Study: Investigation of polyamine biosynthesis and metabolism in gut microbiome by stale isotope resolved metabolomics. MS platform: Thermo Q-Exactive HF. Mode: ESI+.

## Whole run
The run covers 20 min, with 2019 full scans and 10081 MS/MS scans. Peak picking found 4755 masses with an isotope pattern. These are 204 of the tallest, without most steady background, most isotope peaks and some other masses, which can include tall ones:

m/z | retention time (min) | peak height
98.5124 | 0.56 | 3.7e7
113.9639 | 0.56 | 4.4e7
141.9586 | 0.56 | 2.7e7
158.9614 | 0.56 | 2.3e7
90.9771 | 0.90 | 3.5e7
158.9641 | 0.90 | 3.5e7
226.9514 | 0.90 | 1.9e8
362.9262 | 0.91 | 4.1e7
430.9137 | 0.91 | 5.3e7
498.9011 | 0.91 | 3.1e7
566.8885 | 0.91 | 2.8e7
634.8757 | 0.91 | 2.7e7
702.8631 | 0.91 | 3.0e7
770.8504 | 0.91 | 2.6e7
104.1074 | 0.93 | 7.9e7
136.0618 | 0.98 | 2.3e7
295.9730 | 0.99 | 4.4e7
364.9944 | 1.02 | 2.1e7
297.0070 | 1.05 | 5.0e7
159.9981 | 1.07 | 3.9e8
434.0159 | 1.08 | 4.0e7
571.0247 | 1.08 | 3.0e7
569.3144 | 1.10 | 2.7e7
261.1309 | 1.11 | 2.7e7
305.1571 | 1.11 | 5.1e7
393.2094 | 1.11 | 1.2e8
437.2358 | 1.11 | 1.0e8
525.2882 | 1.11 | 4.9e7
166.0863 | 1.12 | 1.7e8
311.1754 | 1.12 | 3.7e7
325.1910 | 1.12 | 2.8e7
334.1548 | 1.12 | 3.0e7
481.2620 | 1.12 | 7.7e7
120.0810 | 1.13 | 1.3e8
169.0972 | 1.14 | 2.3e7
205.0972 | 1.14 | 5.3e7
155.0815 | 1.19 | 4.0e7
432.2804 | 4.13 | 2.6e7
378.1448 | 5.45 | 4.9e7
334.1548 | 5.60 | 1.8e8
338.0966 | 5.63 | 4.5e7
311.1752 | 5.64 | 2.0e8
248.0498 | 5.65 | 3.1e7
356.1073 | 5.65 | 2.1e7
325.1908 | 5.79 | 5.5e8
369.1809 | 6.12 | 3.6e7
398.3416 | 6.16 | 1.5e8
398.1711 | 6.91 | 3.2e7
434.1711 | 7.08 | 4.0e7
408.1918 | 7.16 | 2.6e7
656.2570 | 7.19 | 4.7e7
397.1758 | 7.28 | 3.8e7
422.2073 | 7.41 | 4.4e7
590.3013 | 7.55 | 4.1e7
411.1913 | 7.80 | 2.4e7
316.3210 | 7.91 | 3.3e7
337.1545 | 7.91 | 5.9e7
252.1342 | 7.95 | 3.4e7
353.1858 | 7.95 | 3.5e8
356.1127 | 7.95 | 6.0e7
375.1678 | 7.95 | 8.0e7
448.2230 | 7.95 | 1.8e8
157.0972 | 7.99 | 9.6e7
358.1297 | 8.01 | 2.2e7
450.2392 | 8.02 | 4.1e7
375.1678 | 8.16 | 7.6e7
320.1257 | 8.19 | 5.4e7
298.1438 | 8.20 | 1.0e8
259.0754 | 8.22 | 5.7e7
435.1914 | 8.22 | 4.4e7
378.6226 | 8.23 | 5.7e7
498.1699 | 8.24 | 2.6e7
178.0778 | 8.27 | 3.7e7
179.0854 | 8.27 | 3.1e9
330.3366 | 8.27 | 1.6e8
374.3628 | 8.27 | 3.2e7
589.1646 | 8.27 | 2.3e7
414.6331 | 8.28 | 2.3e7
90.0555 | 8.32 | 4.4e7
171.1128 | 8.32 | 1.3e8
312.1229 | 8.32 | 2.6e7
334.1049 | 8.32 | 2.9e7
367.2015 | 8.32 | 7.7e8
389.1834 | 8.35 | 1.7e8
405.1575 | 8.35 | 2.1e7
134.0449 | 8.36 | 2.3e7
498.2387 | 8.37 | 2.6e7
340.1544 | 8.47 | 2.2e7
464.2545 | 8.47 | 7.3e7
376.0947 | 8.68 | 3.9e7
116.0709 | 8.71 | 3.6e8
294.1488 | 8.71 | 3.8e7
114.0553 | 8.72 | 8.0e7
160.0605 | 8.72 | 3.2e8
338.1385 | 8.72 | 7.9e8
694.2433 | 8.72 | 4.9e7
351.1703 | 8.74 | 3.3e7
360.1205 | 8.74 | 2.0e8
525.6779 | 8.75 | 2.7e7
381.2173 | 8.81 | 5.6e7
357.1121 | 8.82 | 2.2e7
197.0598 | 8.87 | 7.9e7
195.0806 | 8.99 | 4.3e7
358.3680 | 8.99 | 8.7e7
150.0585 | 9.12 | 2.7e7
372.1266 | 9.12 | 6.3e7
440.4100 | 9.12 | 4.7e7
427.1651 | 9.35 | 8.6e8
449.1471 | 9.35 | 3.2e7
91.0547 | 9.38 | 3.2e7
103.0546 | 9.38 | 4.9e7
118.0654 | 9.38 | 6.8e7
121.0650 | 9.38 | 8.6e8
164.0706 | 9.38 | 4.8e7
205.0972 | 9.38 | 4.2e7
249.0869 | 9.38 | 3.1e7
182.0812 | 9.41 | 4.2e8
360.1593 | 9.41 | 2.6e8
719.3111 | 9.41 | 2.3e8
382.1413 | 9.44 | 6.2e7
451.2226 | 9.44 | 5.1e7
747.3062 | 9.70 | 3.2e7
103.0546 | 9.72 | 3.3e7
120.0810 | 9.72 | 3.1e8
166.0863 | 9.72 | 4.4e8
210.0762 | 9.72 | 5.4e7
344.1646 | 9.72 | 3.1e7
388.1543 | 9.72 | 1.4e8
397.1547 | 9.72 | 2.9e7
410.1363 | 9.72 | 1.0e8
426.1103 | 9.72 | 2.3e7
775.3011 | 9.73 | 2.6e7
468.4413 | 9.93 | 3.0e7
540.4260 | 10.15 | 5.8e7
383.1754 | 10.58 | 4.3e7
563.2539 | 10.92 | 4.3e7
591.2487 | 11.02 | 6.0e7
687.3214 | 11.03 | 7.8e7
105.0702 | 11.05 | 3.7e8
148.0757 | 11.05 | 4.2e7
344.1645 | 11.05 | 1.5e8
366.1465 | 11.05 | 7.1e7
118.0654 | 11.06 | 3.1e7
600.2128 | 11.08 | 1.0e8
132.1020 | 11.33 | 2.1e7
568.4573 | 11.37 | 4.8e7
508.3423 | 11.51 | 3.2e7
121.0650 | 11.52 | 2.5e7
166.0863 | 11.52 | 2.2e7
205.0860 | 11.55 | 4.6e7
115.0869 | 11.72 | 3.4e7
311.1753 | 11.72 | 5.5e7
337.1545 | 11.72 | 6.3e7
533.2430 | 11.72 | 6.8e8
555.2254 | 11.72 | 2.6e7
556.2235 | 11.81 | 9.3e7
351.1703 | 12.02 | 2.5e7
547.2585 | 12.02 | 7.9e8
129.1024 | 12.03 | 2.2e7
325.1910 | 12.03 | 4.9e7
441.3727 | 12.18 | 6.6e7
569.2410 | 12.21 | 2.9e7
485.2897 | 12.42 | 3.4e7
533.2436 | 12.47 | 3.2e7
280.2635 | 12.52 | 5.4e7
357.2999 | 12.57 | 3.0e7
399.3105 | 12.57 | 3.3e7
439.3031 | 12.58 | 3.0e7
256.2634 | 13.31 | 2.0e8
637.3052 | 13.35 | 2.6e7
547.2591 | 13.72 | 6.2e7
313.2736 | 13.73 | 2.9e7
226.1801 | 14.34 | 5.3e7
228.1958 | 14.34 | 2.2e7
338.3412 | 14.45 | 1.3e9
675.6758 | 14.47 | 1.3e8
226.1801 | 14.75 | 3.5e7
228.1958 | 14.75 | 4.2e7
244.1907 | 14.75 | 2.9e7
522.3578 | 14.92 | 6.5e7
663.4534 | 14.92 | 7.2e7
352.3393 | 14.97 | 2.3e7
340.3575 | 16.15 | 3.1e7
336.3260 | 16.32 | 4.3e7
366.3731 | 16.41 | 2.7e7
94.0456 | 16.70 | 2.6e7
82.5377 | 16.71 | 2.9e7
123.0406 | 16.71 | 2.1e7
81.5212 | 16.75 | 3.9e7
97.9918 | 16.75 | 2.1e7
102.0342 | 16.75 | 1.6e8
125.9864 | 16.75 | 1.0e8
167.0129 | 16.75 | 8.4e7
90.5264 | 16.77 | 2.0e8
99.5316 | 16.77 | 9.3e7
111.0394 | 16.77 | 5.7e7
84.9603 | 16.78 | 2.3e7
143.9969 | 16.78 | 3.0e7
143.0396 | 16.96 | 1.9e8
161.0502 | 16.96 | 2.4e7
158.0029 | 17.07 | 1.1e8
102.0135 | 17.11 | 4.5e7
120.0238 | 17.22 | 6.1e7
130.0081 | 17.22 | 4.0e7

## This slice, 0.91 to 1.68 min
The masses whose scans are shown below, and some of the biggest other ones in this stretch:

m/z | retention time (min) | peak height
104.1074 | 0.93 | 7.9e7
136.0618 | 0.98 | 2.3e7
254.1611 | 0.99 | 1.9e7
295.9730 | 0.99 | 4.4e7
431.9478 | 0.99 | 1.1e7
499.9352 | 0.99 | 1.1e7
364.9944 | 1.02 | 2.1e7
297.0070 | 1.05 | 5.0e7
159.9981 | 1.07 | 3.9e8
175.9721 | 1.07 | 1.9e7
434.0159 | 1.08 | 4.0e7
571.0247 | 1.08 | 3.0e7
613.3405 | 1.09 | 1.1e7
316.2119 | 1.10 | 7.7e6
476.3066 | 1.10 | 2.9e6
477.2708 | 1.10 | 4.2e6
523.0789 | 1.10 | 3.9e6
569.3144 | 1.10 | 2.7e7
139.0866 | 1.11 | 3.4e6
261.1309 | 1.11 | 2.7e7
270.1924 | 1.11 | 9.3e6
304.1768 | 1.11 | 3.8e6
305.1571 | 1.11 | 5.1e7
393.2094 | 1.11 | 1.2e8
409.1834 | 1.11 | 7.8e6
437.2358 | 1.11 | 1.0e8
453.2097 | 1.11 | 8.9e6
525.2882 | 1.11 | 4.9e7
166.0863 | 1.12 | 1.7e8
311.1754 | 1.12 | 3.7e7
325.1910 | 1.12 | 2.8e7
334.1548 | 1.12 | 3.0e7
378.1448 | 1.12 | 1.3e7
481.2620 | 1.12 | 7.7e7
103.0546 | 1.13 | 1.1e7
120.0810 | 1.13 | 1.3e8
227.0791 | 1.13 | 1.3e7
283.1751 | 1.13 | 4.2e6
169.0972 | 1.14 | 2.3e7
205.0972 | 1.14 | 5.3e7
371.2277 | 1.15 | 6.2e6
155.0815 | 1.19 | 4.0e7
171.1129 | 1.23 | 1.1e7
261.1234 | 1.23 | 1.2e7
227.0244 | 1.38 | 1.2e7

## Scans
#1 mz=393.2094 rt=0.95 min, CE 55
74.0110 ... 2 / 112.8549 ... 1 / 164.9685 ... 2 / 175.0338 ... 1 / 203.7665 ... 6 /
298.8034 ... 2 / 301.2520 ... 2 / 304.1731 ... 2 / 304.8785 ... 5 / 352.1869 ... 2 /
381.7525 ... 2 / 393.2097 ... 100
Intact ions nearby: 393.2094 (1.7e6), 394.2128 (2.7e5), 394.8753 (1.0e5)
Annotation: Best ion formula, uncertain: C16H34NaO9+. This ion alone may not settle the call.

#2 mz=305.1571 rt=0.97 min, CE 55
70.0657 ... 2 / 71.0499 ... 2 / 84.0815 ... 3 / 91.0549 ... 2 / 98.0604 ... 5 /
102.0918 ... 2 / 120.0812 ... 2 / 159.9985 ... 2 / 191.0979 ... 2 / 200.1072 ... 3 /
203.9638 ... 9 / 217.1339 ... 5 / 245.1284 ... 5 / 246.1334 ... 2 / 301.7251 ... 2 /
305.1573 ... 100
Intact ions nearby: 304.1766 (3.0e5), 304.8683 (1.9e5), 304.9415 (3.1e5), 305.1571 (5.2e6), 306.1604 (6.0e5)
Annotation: Fragments with one fitting formula: 120.0812 C8H10N+, 102.0918 C5H12NO+, 98.0604 C5H8NO+, 91.0549 C7H7+, 84.0815 C5H10N+, 70.0657 C4H8N+. No confident formula. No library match.

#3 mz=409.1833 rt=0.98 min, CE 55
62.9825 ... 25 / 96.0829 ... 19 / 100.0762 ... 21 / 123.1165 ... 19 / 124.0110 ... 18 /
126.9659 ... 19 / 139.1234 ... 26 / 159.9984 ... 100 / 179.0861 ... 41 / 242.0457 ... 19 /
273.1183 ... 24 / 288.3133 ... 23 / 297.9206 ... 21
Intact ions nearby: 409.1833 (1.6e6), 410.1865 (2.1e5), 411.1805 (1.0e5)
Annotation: Appears at about the same time as scan 1, and the two masses fit one molecule, C16H34O9, as [M+Na]+ there and [M+K]+ here. The ion is then C16H34KO9+.

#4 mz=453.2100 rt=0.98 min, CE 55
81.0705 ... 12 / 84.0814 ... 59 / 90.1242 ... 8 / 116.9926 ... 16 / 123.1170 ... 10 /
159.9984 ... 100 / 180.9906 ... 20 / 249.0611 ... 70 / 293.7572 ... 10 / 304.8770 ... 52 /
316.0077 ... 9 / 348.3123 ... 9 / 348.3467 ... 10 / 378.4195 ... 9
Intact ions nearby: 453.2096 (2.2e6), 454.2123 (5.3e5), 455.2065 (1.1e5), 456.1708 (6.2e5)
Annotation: Fragments with one fitting formula: 123.1170 C9H15+, 84.0814 C5H10N+, 81.0705 C6H9+. No confident formula. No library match.

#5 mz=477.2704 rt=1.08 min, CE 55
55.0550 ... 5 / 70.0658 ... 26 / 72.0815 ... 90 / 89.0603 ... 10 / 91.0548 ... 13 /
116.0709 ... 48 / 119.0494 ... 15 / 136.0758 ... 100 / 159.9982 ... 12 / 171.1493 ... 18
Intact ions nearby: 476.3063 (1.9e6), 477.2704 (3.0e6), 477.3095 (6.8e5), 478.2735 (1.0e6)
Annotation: The ion is C24H37N4O6+.
Assigned peaks: m/z 55.0550 C4H7+; m/z 70.0658 C4H8N+; m/z 72.0815 C4H10N+; m/z 91.0548 C7H7+; m/z 116.0709 C5H10NO2+; m/z 119.0494 C8H7O+; m/z 136.0758 C8H10NO+; m/z 171.1493 C9H19N2O+

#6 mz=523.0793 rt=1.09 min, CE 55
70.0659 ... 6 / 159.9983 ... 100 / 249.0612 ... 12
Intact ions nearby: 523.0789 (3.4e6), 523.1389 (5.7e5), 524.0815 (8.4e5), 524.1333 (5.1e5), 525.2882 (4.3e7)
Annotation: Fragments with one fitting formula: 70.0659 C4H8N+. No confident formula. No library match.

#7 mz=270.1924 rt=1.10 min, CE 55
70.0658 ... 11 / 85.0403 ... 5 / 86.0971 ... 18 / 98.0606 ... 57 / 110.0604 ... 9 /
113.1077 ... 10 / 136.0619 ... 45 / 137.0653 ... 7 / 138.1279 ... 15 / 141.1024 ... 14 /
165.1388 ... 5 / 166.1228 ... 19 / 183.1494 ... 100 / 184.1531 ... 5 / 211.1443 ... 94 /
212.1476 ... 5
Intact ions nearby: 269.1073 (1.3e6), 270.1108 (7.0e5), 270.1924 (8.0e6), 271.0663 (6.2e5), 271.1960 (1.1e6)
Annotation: Likely formula C12H23N5O2 ([M+H]+, ion C12H24N5O2+).
Assigned peaks: m/z 70.0658 C4H8N+; m/z 85.0403 C3H5N2O+; m/z 86.0971 C5H12N+; m/z 98.0606 C5H8NO+; m/z 110.0604 C6H8NO+; m/z 113.1077 C6H13N2+; m/z 136.0619 C5H6N5+; m/z 138.1279 C9H16N+; m/z 141.1024 C7H13N2O+; m/z 165.1388 C10H17N2+; m/z 166.1228 C10H16NO+; m/z 183.1494 C10H19N2O+ (loss of C2H5N3O); m/z 211.1443 C11H19N2O2+ (loss of CH5N3)
Chance of each structure for C12H23N5O2 [M+H]+: cyclo(L-Leu-Arg), CC(C)CC1NC(=O)C(CCCNC(=N)N)NC1=O 44%; CCC(C)C1NC(=O)C(CCCNC(=N)N)NC1=O (in silico) 7%; other 49%

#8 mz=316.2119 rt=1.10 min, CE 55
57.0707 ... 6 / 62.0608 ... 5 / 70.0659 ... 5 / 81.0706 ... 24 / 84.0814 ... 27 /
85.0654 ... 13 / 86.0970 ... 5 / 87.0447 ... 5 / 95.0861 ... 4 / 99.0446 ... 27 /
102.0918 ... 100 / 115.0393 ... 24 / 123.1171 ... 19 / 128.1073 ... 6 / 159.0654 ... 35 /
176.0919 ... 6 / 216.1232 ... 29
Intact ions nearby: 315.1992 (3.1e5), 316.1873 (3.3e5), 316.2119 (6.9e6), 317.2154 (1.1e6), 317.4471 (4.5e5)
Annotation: [M+H]+ of C16H29NO5; best candidate, uncertain: COC(=O)CCC(=O)OCCN1C(C)(C)CC(O)CC1(C)C.
Assigned peaks: m/z 57.0707 C4H9+; m/z 62.0608 C2H8NO+; m/z 70.0659 C4H8N+; m/z 81.0706 C6H9+; m/z 84.0814 C5H10N+; m/z 85.0654 C5H9O+; m/z 86.0970 C5H12N+; m/z 87.0447 C4H7O2+; m/z 95.0861 C7H11+; m/z 99.0446 C5H7O2+; m/z 102.0918 C5H12NO+; m/z 115.0393 C5H7O3+; m/z 123.1171 C9H15+; m/z 128.1073 C7H14NO+; m/z 159.0654 C7H11O4+; m/z 176.0919 C7H14NO4+; m/z 216.1232 C10H18NO4+
Chance of each structure for C16H29NO5 [M+H]+: COC(=O)CCC(=O)OCCN1C(C)(C)CC(O)CC1(C)C 54%; CC1(C)CC(O)CC(C)(C)N1CCOC(=O)CCCC(=O)O (in silico) 4%; other 42%

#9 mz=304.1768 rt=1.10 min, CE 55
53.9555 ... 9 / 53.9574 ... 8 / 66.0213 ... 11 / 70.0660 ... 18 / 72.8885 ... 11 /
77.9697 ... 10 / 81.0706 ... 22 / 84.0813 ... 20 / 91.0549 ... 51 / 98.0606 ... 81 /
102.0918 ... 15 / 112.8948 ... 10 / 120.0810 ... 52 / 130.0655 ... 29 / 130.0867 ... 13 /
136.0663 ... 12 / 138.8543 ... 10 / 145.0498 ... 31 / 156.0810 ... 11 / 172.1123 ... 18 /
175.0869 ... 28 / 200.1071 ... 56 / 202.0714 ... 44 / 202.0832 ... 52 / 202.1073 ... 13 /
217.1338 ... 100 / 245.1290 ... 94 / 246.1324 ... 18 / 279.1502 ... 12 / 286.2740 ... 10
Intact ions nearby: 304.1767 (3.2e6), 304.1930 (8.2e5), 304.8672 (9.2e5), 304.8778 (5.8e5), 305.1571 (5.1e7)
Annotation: [M+H]+ of C15H21N5O2; a weak lead is N=C(N)NCCCC1NC(=O)C(Cc2ccccc2)NC1=O or something close to it.
Assigned peaks: m/z 66.0213 C3H2N2+•; m/z 70.0660 C4H8N+; m/z 81.0706 C6H9+; m/z 84.0813 C5H10N+; m/z 91.0549 C7H7+; m/z 98.0606 C5H8NO+; m/z 102.0918 C5H12NO+; m/z 120.0810 C8H10N+; m/z 130.0655 C9H8N+; m/z 130.0867 C6H12NO2+; m/z 156.0810 C11H10N+; m/z 172.1123 C12H14N+; m/z 175.0869 C10H11N2O+; m/z 200.1071 C13H14NO+; m/z 217.1338 C13H17N2O+ (loss of C2H5N3O); m/z 245.1290 C14H17N2O2+ (loss of CH5N3)

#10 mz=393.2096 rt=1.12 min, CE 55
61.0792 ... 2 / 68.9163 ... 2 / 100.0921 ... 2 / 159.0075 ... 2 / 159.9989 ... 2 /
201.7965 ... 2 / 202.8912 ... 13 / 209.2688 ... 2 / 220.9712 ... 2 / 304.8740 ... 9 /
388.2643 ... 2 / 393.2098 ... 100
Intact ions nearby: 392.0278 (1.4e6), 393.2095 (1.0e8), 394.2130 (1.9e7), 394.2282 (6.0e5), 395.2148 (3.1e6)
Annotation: Best ion formula, uncertain: C16H34NaO9+. This ion alone may not settle the call.

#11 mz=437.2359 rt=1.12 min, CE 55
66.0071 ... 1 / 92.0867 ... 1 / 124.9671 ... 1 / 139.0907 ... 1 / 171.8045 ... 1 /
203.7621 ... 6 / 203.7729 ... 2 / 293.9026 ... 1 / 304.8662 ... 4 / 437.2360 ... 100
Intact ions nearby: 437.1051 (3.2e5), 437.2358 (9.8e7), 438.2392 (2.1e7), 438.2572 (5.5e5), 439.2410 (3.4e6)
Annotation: Best ion formula, uncertain: C18H38NaO10+. This ion alone may not settle the call.

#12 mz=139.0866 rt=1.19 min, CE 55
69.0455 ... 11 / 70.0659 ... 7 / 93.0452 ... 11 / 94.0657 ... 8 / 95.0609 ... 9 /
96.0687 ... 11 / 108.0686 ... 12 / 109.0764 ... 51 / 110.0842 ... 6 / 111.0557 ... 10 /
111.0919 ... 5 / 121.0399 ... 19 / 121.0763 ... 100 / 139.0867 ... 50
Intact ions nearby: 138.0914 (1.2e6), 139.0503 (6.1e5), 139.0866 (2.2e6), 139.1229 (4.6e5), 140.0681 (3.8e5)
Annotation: Likely formula C7H10N2O ([M+H]+, ion C7H11N2O+).
Assigned peaks: m/z 69.0455 C3H5N2+ (loss of C4H6O); m/z 70.0659 C4H8N+ (loss of C3H3NO); m/z 93.0452 C5H5N2+ (loss of C2H6O); m/z 94.0657 C6H8N+ (loss of CH3NO); m/z 95.0609 C5H7N2+ (loss of C2H4O); m/z 108.0686 C6H8N2+•; m/z 109.0764 C6H9N2+ (loss of CH2O); m/z 111.0557 C5H7N2O+ (loss of C2H4); m/z 111.0919 C6H11N2+ (loss of CO); m/z 121.0763 C7H9N2+ (loss of H2O); m/z 139.0867 C7H11N2O+ (precursor)
Chance of each structure for C7H10N2O [M+H]+: 2-(3-methylpyrazin-2-yl)ethanol, Cc1nccnc1CCO 15%; 2-(6-methylpyrazin-2-yl)ethanol, Cc1cncc(CCO)n1 15%; 2-(5-methylpyrazin-2-yl)ethanol, Cc1cnc(CCO)cn1 5%; 3-(2-methyl-1H-imidazol-5-yl)prop-2-en-1-ol, Cc1ncc(C=CCO)[nH]1 3%; other 62%

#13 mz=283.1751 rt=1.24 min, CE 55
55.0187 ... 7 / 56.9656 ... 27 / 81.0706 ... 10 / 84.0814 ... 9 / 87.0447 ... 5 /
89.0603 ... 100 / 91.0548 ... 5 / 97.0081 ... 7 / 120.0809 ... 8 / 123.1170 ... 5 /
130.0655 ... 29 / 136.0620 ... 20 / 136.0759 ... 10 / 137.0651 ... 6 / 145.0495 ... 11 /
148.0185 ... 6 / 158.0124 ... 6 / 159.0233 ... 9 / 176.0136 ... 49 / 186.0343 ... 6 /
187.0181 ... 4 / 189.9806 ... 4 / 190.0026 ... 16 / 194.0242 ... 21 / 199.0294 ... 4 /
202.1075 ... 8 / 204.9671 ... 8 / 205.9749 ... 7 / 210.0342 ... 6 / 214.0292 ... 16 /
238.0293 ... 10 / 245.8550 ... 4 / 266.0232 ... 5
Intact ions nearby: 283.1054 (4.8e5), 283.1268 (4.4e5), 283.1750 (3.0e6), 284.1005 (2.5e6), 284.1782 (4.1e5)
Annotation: [M+H]+ of C12H26O7; a weak lead is Hexaethylene glycol, OCCOCCOCCOCCOCCOCCO or something close to it. Much of the strong signal is not assigned to this ion.

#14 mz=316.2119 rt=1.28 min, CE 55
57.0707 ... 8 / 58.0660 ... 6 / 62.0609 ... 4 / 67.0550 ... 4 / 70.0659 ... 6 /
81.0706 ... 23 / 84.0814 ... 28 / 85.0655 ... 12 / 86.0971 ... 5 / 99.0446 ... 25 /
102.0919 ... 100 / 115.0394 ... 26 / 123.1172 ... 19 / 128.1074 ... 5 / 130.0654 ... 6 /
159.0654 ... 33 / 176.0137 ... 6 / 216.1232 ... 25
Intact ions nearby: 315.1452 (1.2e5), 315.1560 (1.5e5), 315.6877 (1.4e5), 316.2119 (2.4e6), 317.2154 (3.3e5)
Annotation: [M+H]+ of C16H29NO5; best candidate, uncertain: COC(=O)CCC(=O)OCCN1C(C)(C)CC(O)CC1(C)C.
Assigned peaks: m/z 57.0707 C4H9+; m/z 58.0660 C3H8N+; m/z 62.0609 C2H8NO+; m/z 67.0550 C5H7+; m/z 70.0659 C4H8N+; m/z 81.0706 C6H9+; m/z 84.0814 C5H10N+; m/z 85.0655 C5H9O+; m/z 86.0971 C5H12N+; m/z 99.0446 C5H7O2+; m/z 102.0919 C5H12NO+; m/z 115.0394 C5H7O3+; m/z 123.1172 C9H15+; m/z 128.1074 C7H14NO+; m/z 130.0654 C9H8N+; m/z 159.0654 C7H11O4+; m/z 216.1232 C10H18NO4+
Chance of each structure for C16H29NO5 [M+H]+: COC(=O)CCC(=O)OCCN1C(C)(C)CC(O)CC1(C)C 53%; CC1(C)CC(O)CC(C)(C)N1CCOC(=O)CCCC(=O)O (in silico) 4%; other 43%

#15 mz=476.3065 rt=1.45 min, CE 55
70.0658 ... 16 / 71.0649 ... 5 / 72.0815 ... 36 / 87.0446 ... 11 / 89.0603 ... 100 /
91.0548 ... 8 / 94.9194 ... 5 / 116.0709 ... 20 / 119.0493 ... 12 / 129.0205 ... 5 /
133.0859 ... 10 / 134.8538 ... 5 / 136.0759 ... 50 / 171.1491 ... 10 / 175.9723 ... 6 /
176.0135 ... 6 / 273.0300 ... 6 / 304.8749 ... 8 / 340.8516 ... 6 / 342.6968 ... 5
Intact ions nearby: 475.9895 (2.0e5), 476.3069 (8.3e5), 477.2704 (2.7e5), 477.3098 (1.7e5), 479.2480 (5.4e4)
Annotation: Best ion formula, uncertain: C20H46NO11+. The call may need more than this one scan.
Assigned peaks: m/z 87.0446 C4H7O2+; m/z 89.0603 C4H9O2+; m/z 91.0548 C7H7+; m/z 119.0493 C8H7O+; m/z 133.0859 C6H13O3+

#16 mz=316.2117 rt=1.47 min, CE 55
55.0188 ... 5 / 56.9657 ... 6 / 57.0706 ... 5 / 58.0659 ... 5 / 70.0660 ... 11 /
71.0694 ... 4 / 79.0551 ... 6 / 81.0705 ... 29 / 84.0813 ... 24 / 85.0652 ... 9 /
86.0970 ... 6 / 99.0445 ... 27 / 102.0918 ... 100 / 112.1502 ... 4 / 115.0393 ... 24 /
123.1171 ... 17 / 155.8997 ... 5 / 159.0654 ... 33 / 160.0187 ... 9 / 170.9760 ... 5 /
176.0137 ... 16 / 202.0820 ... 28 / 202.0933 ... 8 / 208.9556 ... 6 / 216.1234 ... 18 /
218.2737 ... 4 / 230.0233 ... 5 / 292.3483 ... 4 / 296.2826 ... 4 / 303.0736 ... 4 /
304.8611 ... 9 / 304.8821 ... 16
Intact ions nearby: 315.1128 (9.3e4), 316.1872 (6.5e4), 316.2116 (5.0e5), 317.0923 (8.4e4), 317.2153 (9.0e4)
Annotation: Likely formula C16H29NO5 ([M+H]+, ion C16H30NO5+). A better scan would help confirm this.
Assigned peaks: m/z 55.0188 C3H3O+; m/z 57.0706 C4H9+; m/z 58.0659 C3H8N+; m/z 70.0660 C4H8N+; m/z 79.0551 C6H7+; m/z 81.0705 C6H9+; m/z 84.0813 C5H10N+; m/z 85.0652 C5H9O+; m/z 86.0970 C5H12N+; m/z 99.0445 C5H7O2+; m/z 102.0918 C5H12NO+; m/z 115.0393 C5H7O3+; m/z 123.1171 C9H15+; m/z 159.0654 C7H11O4+; m/z 216.1234 C10H18NO4+
Chance of each structure for C16H29NO5 [M+H]+: COC(=O)CCC(=O)OCCN1C(C)(C)CC(O)CC1(C)C 36%; C=C(CC(=O)OC)OOCCN1C(C)(C)CC(O)CC1(C)C 9%; other 55%

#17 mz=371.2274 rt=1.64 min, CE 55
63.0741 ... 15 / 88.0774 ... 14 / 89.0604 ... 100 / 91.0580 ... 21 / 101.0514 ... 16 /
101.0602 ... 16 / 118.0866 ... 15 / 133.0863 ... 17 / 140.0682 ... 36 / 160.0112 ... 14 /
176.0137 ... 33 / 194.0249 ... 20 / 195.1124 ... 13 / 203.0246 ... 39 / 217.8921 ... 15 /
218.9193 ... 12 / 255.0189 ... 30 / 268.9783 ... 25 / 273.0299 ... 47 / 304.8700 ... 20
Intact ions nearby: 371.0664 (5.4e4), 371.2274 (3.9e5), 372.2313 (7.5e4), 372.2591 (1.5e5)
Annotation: This mass peaks at the same time as that of scan 1, and together they fit one molecule, C16H34O9, as [M+Na]+ there and [M+H]+ here. [M+H]+ of C16H34O9: Octaethylene glycol, OCCOCCOCCOCCOCCOCCOCCOCCO. Much of the strong signal is not assigned to this ion.

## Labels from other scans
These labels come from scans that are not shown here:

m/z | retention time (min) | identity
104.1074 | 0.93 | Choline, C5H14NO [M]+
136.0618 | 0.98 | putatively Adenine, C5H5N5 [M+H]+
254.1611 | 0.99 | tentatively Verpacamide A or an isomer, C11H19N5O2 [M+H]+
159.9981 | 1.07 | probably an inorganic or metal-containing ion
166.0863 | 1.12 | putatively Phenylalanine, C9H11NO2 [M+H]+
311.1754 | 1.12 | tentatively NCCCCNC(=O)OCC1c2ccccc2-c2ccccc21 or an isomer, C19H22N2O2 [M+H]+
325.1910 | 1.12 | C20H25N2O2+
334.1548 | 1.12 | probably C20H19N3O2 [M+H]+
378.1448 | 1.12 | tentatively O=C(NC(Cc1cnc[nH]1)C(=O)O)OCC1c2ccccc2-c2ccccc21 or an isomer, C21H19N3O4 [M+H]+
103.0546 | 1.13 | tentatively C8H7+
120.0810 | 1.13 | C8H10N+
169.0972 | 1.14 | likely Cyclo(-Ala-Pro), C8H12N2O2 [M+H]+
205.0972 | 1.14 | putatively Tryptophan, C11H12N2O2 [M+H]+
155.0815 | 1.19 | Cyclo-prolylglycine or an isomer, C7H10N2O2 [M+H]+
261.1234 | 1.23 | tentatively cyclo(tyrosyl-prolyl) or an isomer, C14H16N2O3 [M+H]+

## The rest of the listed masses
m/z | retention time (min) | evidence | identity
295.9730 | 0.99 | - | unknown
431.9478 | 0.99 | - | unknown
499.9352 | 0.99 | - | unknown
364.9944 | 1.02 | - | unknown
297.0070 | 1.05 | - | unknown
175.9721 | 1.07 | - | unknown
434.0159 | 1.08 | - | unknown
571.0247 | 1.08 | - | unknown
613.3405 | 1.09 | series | likely an ethoxylated polymer, one of a series with steps of C2H4O
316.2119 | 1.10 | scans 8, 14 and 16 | tentatively COC(=O)CCC(=O)OCCN1C(C)(C)CC(O)CC1(C)C, C16H29NO5 [M+H]+, usually a lab contaminant
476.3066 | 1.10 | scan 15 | tentatively C20H46NO11+
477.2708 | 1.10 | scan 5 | C24H37N4O6+
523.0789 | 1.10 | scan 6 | unknown
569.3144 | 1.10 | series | likely an ethoxylated polymer, one of a series with steps of C2H4O
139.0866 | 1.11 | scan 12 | probably C7H10N2O [M+H]+
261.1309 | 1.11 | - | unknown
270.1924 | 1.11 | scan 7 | probably C12H23N5O2 [M+H]+
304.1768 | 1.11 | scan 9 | tentatively N=C(N)NCCCC1NC(=O)C(Cc2ccccc2)NC1=O or an isomer, C15H21N5O2 [M+H]+
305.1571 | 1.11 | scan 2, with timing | probably [M+Na]+ of the molecule that gives 283.1751 (tentatively Hexaethylene glycol or an isomer), usually a lab contaminant
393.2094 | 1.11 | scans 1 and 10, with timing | probably [M+Na]+ of the molecule that gives 371.2277 (likely Octaethylene glycol), usually a lab contaminant
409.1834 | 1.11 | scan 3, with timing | probably [M+K]+ of the molecule that gives 371.2277 (likely Octaethylene glycol), usually a lab contaminant
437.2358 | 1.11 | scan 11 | tentatively C18H38NaO10+, in a PEG-type series, so probably a contaminant
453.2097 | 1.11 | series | likely an ethoxylated polymer, one of a series with steps of C2H4O
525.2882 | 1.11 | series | likely an ethoxylated polymer, one of a series with steps of C2H4O
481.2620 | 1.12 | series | likely an ethoxylated polymer, one of a series with steps of C2H4O
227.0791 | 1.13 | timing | probably [M+Na]+ of the molecule that gives 205.0972 (putatively Tryptophan)
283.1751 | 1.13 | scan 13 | tentatively Hexaethylene glycol or an isomer, C12H26O7 [M+H]+ (the spectrum may be mixed), usually a lab contaminant
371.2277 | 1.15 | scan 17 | likely Octaethylene glycol, C16H34O9 [M+H]+ (the spectrum may be mixed), usually a lab contaminant
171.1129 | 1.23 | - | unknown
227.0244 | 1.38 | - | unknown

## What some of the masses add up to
- At 1.13 min, 2 masses probably come from one molecule, tentatively Hexaethylene glycol or an isomer (C12H26O7), usually a lab contaminant: 283.1751 [M+H]+ and 305.1571 [M+Na]+.
- At 1.14 min, 2 masses probably come from one molecule, putatively Tryptophan (C11H12N2O2): 205.0972 [M+H]+ and 227.0791 [M+Na]+.
- At 1.15 min, 3 masses probably come from one molecule, likely Octaethylene glycol (C16H34O9), usually a lab contaminant: 371.2277 [M+H]+, 393.2094 [M+Na]+ and 409.1834 [M+K]+.